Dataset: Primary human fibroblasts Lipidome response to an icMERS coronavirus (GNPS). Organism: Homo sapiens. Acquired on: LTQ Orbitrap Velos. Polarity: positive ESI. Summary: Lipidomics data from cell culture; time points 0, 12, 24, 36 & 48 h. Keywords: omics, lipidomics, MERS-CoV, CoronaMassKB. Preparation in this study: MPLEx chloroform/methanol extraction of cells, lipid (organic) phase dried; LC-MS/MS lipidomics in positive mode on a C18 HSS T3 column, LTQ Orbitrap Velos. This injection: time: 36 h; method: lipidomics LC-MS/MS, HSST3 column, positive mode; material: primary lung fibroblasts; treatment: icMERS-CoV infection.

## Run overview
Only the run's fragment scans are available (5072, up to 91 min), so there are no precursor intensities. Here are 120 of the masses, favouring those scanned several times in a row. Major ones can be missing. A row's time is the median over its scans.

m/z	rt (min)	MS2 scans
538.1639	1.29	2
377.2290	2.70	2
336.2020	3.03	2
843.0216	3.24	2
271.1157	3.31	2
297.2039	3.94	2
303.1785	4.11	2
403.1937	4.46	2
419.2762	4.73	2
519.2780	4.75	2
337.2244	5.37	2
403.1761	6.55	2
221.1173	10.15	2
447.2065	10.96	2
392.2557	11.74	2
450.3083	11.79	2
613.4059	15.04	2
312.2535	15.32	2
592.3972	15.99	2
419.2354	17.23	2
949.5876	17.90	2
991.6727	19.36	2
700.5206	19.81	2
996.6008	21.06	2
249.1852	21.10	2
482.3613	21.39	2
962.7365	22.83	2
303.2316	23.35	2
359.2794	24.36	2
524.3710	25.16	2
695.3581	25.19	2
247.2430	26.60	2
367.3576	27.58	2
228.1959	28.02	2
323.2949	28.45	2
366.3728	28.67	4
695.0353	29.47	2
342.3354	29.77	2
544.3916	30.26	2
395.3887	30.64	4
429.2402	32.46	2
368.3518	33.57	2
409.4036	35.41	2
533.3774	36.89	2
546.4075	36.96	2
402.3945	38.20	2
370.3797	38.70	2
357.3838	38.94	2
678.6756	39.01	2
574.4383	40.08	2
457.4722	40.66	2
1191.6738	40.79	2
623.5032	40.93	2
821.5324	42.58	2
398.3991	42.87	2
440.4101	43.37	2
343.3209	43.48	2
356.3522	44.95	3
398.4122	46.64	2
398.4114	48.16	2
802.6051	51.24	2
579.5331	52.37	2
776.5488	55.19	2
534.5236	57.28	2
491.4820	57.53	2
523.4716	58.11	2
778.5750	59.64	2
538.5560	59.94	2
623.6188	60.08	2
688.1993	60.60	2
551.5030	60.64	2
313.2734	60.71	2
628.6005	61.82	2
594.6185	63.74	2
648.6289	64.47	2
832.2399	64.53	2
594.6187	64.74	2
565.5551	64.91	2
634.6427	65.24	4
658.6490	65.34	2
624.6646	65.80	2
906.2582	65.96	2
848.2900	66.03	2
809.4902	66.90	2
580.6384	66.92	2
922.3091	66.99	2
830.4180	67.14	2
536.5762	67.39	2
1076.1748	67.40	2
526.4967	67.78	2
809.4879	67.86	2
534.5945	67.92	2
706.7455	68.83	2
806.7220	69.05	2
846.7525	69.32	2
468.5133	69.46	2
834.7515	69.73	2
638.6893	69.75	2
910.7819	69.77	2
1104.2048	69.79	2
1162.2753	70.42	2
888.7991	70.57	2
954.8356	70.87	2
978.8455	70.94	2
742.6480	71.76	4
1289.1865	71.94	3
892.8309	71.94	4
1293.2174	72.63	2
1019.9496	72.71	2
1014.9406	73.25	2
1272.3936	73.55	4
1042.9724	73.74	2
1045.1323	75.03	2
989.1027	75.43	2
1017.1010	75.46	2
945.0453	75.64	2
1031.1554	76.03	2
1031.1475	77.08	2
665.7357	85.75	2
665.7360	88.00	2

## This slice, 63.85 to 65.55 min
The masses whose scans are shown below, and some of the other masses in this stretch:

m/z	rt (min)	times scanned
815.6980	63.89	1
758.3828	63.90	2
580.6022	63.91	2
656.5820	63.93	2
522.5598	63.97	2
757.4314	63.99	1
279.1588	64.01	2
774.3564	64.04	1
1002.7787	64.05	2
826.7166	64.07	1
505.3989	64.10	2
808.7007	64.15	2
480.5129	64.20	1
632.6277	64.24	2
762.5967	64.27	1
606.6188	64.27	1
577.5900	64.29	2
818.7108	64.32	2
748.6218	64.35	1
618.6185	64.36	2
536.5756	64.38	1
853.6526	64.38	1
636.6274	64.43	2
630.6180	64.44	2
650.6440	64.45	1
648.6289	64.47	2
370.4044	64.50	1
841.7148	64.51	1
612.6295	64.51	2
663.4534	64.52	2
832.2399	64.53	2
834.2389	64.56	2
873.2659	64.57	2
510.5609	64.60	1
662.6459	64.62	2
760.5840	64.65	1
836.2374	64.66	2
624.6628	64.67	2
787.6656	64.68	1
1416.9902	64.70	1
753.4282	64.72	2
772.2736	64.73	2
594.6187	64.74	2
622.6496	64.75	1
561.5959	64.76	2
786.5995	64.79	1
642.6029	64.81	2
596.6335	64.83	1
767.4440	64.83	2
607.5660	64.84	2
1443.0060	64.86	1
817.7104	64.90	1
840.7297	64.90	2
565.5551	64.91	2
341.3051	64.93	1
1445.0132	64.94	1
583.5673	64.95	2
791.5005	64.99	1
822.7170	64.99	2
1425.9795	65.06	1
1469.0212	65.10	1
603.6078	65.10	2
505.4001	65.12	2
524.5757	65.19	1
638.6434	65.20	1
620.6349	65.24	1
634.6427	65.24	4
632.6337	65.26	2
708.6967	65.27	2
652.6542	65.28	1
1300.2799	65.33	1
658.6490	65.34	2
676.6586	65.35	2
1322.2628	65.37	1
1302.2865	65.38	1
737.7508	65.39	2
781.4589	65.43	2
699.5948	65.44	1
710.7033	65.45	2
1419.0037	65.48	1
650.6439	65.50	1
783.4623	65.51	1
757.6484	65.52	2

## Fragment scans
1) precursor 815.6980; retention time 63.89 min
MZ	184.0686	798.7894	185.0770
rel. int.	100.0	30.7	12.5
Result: Ion formula C47H96N2O6P+; adduct and structure open.

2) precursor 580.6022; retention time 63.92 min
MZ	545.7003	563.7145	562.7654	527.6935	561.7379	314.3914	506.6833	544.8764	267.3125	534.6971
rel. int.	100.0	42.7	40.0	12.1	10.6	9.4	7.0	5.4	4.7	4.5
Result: Ion formula probably C38H78NO2+. A better scan would help confirm this.

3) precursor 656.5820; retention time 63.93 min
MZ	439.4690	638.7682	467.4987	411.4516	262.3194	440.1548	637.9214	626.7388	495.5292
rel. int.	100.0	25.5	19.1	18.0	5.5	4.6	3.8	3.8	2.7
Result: Ion formula C39H78NO6+; adduct and structure open. A better scan would help confirm this.

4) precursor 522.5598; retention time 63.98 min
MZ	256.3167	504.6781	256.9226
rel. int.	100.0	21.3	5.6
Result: Ion formula probably C35H72NO+. A better scan would help confirm this.

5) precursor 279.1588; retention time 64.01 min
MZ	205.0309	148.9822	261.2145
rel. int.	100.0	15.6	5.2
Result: Ion formula probably C16H23O4+. Much of the strong signal is not assigned to this ion.

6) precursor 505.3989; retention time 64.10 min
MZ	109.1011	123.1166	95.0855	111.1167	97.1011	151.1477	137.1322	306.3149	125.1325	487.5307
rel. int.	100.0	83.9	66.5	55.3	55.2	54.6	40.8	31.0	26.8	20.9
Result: Tentative formulas, best first: C30H53N2O4+ 0.51. If right, neutral C30H52N2O4, [M+H]+. Assuming C30H53N2O4+: assigned product ions: 306.3149 C21H40N+, 151.1477 C11H19+, 137.1322 C10H17+, 125.1325 C9H17+, 123.1166 C9H15+, 111.1167 C8H15+, 109.1011 C8H13+, 97.1011 C7H13+, 95.0855 C7H11+.

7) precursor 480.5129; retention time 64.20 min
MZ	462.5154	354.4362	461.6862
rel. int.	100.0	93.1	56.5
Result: Ion formula probably C32H66NO+.

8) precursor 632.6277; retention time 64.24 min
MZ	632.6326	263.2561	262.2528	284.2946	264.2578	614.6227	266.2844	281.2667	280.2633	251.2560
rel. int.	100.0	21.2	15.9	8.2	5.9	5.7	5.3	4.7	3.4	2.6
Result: Reads as inorganic or metal-containing ion. A better scan would help confirm this. Estimated probability 0.78.

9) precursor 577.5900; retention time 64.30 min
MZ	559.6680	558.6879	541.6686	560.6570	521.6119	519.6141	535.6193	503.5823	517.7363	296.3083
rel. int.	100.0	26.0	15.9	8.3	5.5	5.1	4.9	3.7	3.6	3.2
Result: Ion formula probably C39H77O2+. A better scan would help confirm this.

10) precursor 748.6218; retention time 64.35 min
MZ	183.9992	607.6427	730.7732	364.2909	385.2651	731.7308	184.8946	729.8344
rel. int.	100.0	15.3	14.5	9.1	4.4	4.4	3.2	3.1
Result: Ion formula C42H87NO7P+; adduct and structure open. A better scan would help confirm this.

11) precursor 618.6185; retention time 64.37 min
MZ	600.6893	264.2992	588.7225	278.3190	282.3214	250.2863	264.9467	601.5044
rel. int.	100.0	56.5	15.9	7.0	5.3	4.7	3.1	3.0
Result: Ion formula C41H80NO2+; adduct and structure open. A better scan would help confirm this. Much of the strong signal is not assigned to this ion.

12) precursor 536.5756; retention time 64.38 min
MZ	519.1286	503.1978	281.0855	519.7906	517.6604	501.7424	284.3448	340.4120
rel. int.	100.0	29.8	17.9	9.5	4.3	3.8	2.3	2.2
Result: Reads as siloxane background ion. A better scan would help confirm this. Estimated probability 0.91.

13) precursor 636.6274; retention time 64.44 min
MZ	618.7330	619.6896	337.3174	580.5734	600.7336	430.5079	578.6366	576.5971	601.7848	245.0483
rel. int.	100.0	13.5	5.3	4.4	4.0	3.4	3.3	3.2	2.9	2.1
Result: Ion formula C41H82NO3+; adduct and structure open. A better scan would help confirm this.

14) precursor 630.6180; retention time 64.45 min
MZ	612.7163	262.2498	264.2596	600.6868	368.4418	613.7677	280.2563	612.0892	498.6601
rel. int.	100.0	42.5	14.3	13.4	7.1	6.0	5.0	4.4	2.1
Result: Ion formula probably C42H80NO2+. Much of the strong signal is not assigned to this ion.

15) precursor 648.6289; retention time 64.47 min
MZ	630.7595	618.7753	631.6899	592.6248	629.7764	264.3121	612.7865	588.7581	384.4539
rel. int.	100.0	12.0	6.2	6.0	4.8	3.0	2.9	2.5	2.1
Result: Ion formula probably C42H82NO3+. Much of the strong signal is not assigned to this ion.

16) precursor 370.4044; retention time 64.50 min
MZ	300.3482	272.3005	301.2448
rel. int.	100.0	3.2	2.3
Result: Ion formula probably C24H52NO+. Much of the strong signal is not assigned to this ion.

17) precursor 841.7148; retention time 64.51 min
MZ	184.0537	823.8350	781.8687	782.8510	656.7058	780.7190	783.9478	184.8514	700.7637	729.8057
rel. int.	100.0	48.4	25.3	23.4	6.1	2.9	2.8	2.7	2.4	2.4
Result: Ion formula probably C49H98N2O6P+. A better scan would help confirm this.

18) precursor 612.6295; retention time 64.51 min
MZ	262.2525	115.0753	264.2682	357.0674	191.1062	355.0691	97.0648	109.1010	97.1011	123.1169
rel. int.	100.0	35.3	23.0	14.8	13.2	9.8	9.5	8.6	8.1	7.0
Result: Tentative formulas, best first: C39H82NO3+ 0.23. Low-mass fragments fit 123.1169 C9H15+, 109.1010 C8H13+, 97.1011 C7H13+.

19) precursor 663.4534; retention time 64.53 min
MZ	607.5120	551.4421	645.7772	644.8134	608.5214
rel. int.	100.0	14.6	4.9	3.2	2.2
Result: Ion formula C42H64O4P+; adduct and structure open. A better scan would help confirm this. Much of the strong signal is not assigned to this ion.

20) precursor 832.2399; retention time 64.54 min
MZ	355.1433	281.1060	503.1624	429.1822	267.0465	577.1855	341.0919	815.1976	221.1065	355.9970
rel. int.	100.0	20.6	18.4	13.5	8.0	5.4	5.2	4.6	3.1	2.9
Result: Reads as siloxane background ion. A better scan would help confirm this. Estimated probability 0.93.

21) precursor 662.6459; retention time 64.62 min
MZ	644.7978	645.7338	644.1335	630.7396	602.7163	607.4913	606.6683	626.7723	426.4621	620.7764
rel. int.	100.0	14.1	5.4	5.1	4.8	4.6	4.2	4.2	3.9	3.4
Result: Ion formula C43H84NO3+; adduct and structure open. A better scan would help confirm this.

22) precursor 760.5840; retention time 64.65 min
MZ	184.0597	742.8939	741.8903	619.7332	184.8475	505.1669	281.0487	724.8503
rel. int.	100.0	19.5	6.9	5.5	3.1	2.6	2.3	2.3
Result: Likely the lipid PC 34:1 (C42H82NO8P, [M+H]+). Estimated probability 0.70.
Peak formulas, by exact mass:
- 184.0597 C8H10NO4+

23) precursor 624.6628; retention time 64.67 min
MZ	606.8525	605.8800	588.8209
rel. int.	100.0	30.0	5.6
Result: Reads as inorganic or metal-containing ion. A better scan would help confirm this. Estimated probability 0.75.

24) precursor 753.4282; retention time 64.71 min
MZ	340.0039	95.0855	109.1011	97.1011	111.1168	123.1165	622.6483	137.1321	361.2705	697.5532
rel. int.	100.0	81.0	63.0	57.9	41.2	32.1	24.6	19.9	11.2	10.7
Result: Low-mass fragments fit 137.1321 C10H17+, 123.1165 C9H15+, 111.1168 C8H15+, 109.1011 C8H13+, 97.1011 C7H13+, 95.0855 C7H11+.

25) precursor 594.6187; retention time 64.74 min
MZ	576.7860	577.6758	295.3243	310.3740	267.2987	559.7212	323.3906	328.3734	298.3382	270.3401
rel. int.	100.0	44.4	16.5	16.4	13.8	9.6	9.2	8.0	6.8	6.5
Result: Ion formula probably C39H80NO2+. This ion alone may not settle the call.

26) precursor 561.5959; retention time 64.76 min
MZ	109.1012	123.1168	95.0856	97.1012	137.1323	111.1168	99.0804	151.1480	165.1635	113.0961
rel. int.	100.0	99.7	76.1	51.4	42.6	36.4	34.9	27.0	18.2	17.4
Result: Tentative formulas, best first: C39H77O+ 0.47. Low-mass fragments fit 165.1635 C12H21+, 151.1480 C11H19+, 137.1323 C10H17+, 123.1168 C9H15+, 111.1168 C8H15+, 109.1012 C8H13+, 97.1012 C7H13+, 95.0856 C7H11+.

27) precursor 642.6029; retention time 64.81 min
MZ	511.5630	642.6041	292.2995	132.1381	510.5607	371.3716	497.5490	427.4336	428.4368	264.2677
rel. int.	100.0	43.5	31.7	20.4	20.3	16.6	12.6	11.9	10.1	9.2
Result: Ion formula probably C39H80NO5+.

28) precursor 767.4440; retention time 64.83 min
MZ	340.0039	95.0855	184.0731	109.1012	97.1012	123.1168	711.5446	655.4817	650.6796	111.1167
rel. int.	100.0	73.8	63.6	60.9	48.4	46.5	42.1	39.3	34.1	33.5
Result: Low-mass fragments fit 123.1168 C9H15+, 111.1167 C8H15+, 109.1012 C8H13+, 97.1012 C7H13+, 95.0855 C7H11+.

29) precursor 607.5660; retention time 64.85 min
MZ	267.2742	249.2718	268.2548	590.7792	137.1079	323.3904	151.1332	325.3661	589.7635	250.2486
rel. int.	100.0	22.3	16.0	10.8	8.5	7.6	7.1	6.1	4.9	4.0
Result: Ion formula C39H75O4+; adduct and structure open. A better scan would help confirm this.

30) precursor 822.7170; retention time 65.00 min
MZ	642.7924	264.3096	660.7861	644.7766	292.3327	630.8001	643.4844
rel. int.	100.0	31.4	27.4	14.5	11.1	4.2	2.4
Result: Ion formula C50H96NO7+; adduct and structure open. A better scan would help confirm this. Much of the strong signal is not assigned to this ion.

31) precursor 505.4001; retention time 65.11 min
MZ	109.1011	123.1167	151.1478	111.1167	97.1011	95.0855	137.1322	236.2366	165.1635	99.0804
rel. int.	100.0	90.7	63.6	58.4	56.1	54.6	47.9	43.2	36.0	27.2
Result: Tentative formulas, best first: C30H53N2O4+ 0.62. If right, neutral C30H52N2O4, [M+H]+. Assuming C30H53N2O4+: fragment formulas: 236.2366 C16H30N+, 165.1635 C12H21+, 151.1478 C11H19+, 137.1322 C10H17+, 123.1167 C9H15+, 111.1167 C8H15+, 109.1011 C8H13+, 99.0804 C6H11O+, 97.1011 C7H13+, 95.0855 C7H11+.

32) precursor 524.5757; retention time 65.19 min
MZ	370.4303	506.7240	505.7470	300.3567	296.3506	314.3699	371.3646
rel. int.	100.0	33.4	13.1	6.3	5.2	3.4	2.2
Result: Ion formula probably C35H74NO+.

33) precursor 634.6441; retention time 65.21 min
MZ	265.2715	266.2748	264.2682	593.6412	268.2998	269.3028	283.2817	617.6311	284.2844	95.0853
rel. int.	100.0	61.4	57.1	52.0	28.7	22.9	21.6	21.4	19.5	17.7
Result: Low-mass fragments fit 95.0853 C7H11+.

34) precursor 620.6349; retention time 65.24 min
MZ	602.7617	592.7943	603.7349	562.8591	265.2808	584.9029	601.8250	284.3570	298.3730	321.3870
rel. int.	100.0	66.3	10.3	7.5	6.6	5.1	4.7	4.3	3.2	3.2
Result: Ion formula probably C41H82NO2+. This ion alone may not settle the call.

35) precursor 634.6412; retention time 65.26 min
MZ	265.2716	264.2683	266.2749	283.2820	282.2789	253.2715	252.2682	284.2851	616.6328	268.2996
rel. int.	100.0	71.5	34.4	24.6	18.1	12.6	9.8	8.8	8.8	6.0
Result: Ion formula probably C42H82NO2+. What was isolated is the M+2 isotope of that ion.

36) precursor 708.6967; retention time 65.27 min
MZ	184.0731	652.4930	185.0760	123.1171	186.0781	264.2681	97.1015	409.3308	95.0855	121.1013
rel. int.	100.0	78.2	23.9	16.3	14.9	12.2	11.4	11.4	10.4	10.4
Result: Low-mass fragments fit 123.1171 C9H15+, 121.1013 C9H13+, 97.1015 C7H13+, 95.0855 C7H11+.

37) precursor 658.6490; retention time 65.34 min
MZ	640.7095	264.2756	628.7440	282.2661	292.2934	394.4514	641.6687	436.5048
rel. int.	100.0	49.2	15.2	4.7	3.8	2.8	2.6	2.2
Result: Ion formula C44H84NO2+; adduct and structure open. A better scan would help confirm this. Much of the strong signal is not assigned to this ion.

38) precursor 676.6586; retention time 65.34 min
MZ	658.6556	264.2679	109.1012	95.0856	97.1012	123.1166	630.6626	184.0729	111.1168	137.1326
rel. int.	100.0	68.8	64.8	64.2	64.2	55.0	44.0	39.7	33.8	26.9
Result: Low-mass fragments fit 137.1326 C10H17+, 123.1166 C9H15+, 111.1168 C8H15+, 109.1012 C8H13+, 97.1012 C7H13+, 95.0856 C7H11+.

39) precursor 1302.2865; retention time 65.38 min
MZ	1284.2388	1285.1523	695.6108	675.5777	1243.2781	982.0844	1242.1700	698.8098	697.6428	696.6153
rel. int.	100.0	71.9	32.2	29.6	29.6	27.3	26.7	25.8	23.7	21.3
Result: Unassigned.

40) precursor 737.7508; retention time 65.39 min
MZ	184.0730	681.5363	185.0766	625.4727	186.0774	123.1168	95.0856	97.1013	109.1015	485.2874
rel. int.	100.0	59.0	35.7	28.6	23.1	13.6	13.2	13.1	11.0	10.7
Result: Low-mass fragments fit 123.1168 C9H15+, 109.1015 C8H13+, 97.1013 C7H13+, 95.0856 C7H11+.

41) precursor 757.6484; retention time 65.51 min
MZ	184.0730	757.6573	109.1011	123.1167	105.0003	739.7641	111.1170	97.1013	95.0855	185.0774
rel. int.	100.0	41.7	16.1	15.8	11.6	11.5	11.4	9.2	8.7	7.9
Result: Low-mass fragments fit 123.1167 C9H15+, 111.1170 C8H15+, 109.1011 C8H13+, 97.1013 C7H13+, 95.0855 C7H11+.

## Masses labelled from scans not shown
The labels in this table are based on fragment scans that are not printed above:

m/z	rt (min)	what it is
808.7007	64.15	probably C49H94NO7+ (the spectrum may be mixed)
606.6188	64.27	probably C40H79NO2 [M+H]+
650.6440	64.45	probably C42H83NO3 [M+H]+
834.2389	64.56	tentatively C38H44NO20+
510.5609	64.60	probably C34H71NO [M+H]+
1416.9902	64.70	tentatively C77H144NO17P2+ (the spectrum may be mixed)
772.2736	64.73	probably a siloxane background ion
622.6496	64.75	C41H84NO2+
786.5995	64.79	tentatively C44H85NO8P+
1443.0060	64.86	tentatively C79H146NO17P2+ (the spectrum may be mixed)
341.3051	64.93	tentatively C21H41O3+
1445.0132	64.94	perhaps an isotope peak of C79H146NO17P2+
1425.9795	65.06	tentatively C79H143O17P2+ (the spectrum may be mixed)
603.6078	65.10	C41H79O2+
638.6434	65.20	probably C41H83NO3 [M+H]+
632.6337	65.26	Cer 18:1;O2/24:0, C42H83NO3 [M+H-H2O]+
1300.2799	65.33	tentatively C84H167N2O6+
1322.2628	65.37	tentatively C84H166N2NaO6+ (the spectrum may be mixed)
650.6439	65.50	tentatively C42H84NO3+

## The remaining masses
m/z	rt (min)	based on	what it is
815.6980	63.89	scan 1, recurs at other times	probably C47H96N2O6P+ (perhaps background, or a peak's tail)
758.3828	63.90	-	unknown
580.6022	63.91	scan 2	tentatively C38H78NO2+
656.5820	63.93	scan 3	probably C39H78NO6+
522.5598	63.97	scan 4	tentatively C35H72NO+
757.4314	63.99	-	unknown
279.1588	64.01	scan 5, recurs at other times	tentatively C16H23O4+ (the spectrum may be mixed) (perhaps background, or a peak's tail)
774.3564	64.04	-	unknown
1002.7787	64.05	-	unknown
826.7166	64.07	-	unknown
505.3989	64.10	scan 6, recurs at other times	unknown (perhaps background, or a peak's tail)
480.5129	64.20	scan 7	tentatively C32H66NO+
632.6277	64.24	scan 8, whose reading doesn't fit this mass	unknown
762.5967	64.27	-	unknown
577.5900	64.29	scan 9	tentatively C39H77O2+
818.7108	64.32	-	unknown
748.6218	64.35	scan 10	probably C42H87NO7P+
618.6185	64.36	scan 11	probably C41H80NO2+ (the spectrum may be mixed)
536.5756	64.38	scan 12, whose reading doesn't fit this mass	unknown
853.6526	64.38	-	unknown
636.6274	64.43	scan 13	probably C41H82NO3+
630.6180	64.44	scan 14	tentatively C42H80NO2+ (the spectrum may be mixed)
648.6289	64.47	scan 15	tentatively C42H82NO3+ (the spectrum may be mixed)
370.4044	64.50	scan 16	tentatively C24H52NO+ (the spectrum may be mixed)
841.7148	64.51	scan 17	tentatively C49H98N2O6P+
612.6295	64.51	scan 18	unknown
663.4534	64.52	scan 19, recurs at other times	probably C42H64O4P+ (the spectrum may be mixed) (perhaps background, or a peak's tail)
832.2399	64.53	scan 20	probably a siloxane background ion
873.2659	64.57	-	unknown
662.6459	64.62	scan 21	probably C43H84NO3+
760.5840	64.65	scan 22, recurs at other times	likely PC 34:1, C42H82NO8P [M+H]+ (perhaps background, or a peak's tail)
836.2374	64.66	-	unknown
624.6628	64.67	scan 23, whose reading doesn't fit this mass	unknown
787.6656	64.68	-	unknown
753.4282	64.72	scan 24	unknown
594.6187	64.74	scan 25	tentatively C39H80NO2+
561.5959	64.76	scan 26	unknown
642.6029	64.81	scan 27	tentatively C39H80NO5+
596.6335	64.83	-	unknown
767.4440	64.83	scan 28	unknown
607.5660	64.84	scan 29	probably C39H75O4+
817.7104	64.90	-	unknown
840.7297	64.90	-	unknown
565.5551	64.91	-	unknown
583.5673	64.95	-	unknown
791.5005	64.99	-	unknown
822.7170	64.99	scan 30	probably C50H96NO7+ (the spectrum may be mixed)
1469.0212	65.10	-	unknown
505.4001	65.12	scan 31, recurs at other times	unknown (perhaps background, or a peak's tail)
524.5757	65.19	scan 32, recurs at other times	tentatively C35H74NO+ (perhaps background, or a peak's tail)
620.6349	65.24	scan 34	tentatively C41H82NO2+
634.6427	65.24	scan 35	perhaps an isotope peak of C42H82NO2+
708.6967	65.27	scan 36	unknown
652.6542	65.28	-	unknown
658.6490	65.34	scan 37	probably C44H84NO2+ (the spectrum may be mixed)
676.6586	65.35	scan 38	unknown
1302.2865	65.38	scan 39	unknown
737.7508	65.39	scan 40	unknown
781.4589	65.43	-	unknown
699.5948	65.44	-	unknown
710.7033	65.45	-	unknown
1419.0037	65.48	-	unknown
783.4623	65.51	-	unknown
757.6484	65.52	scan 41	unknown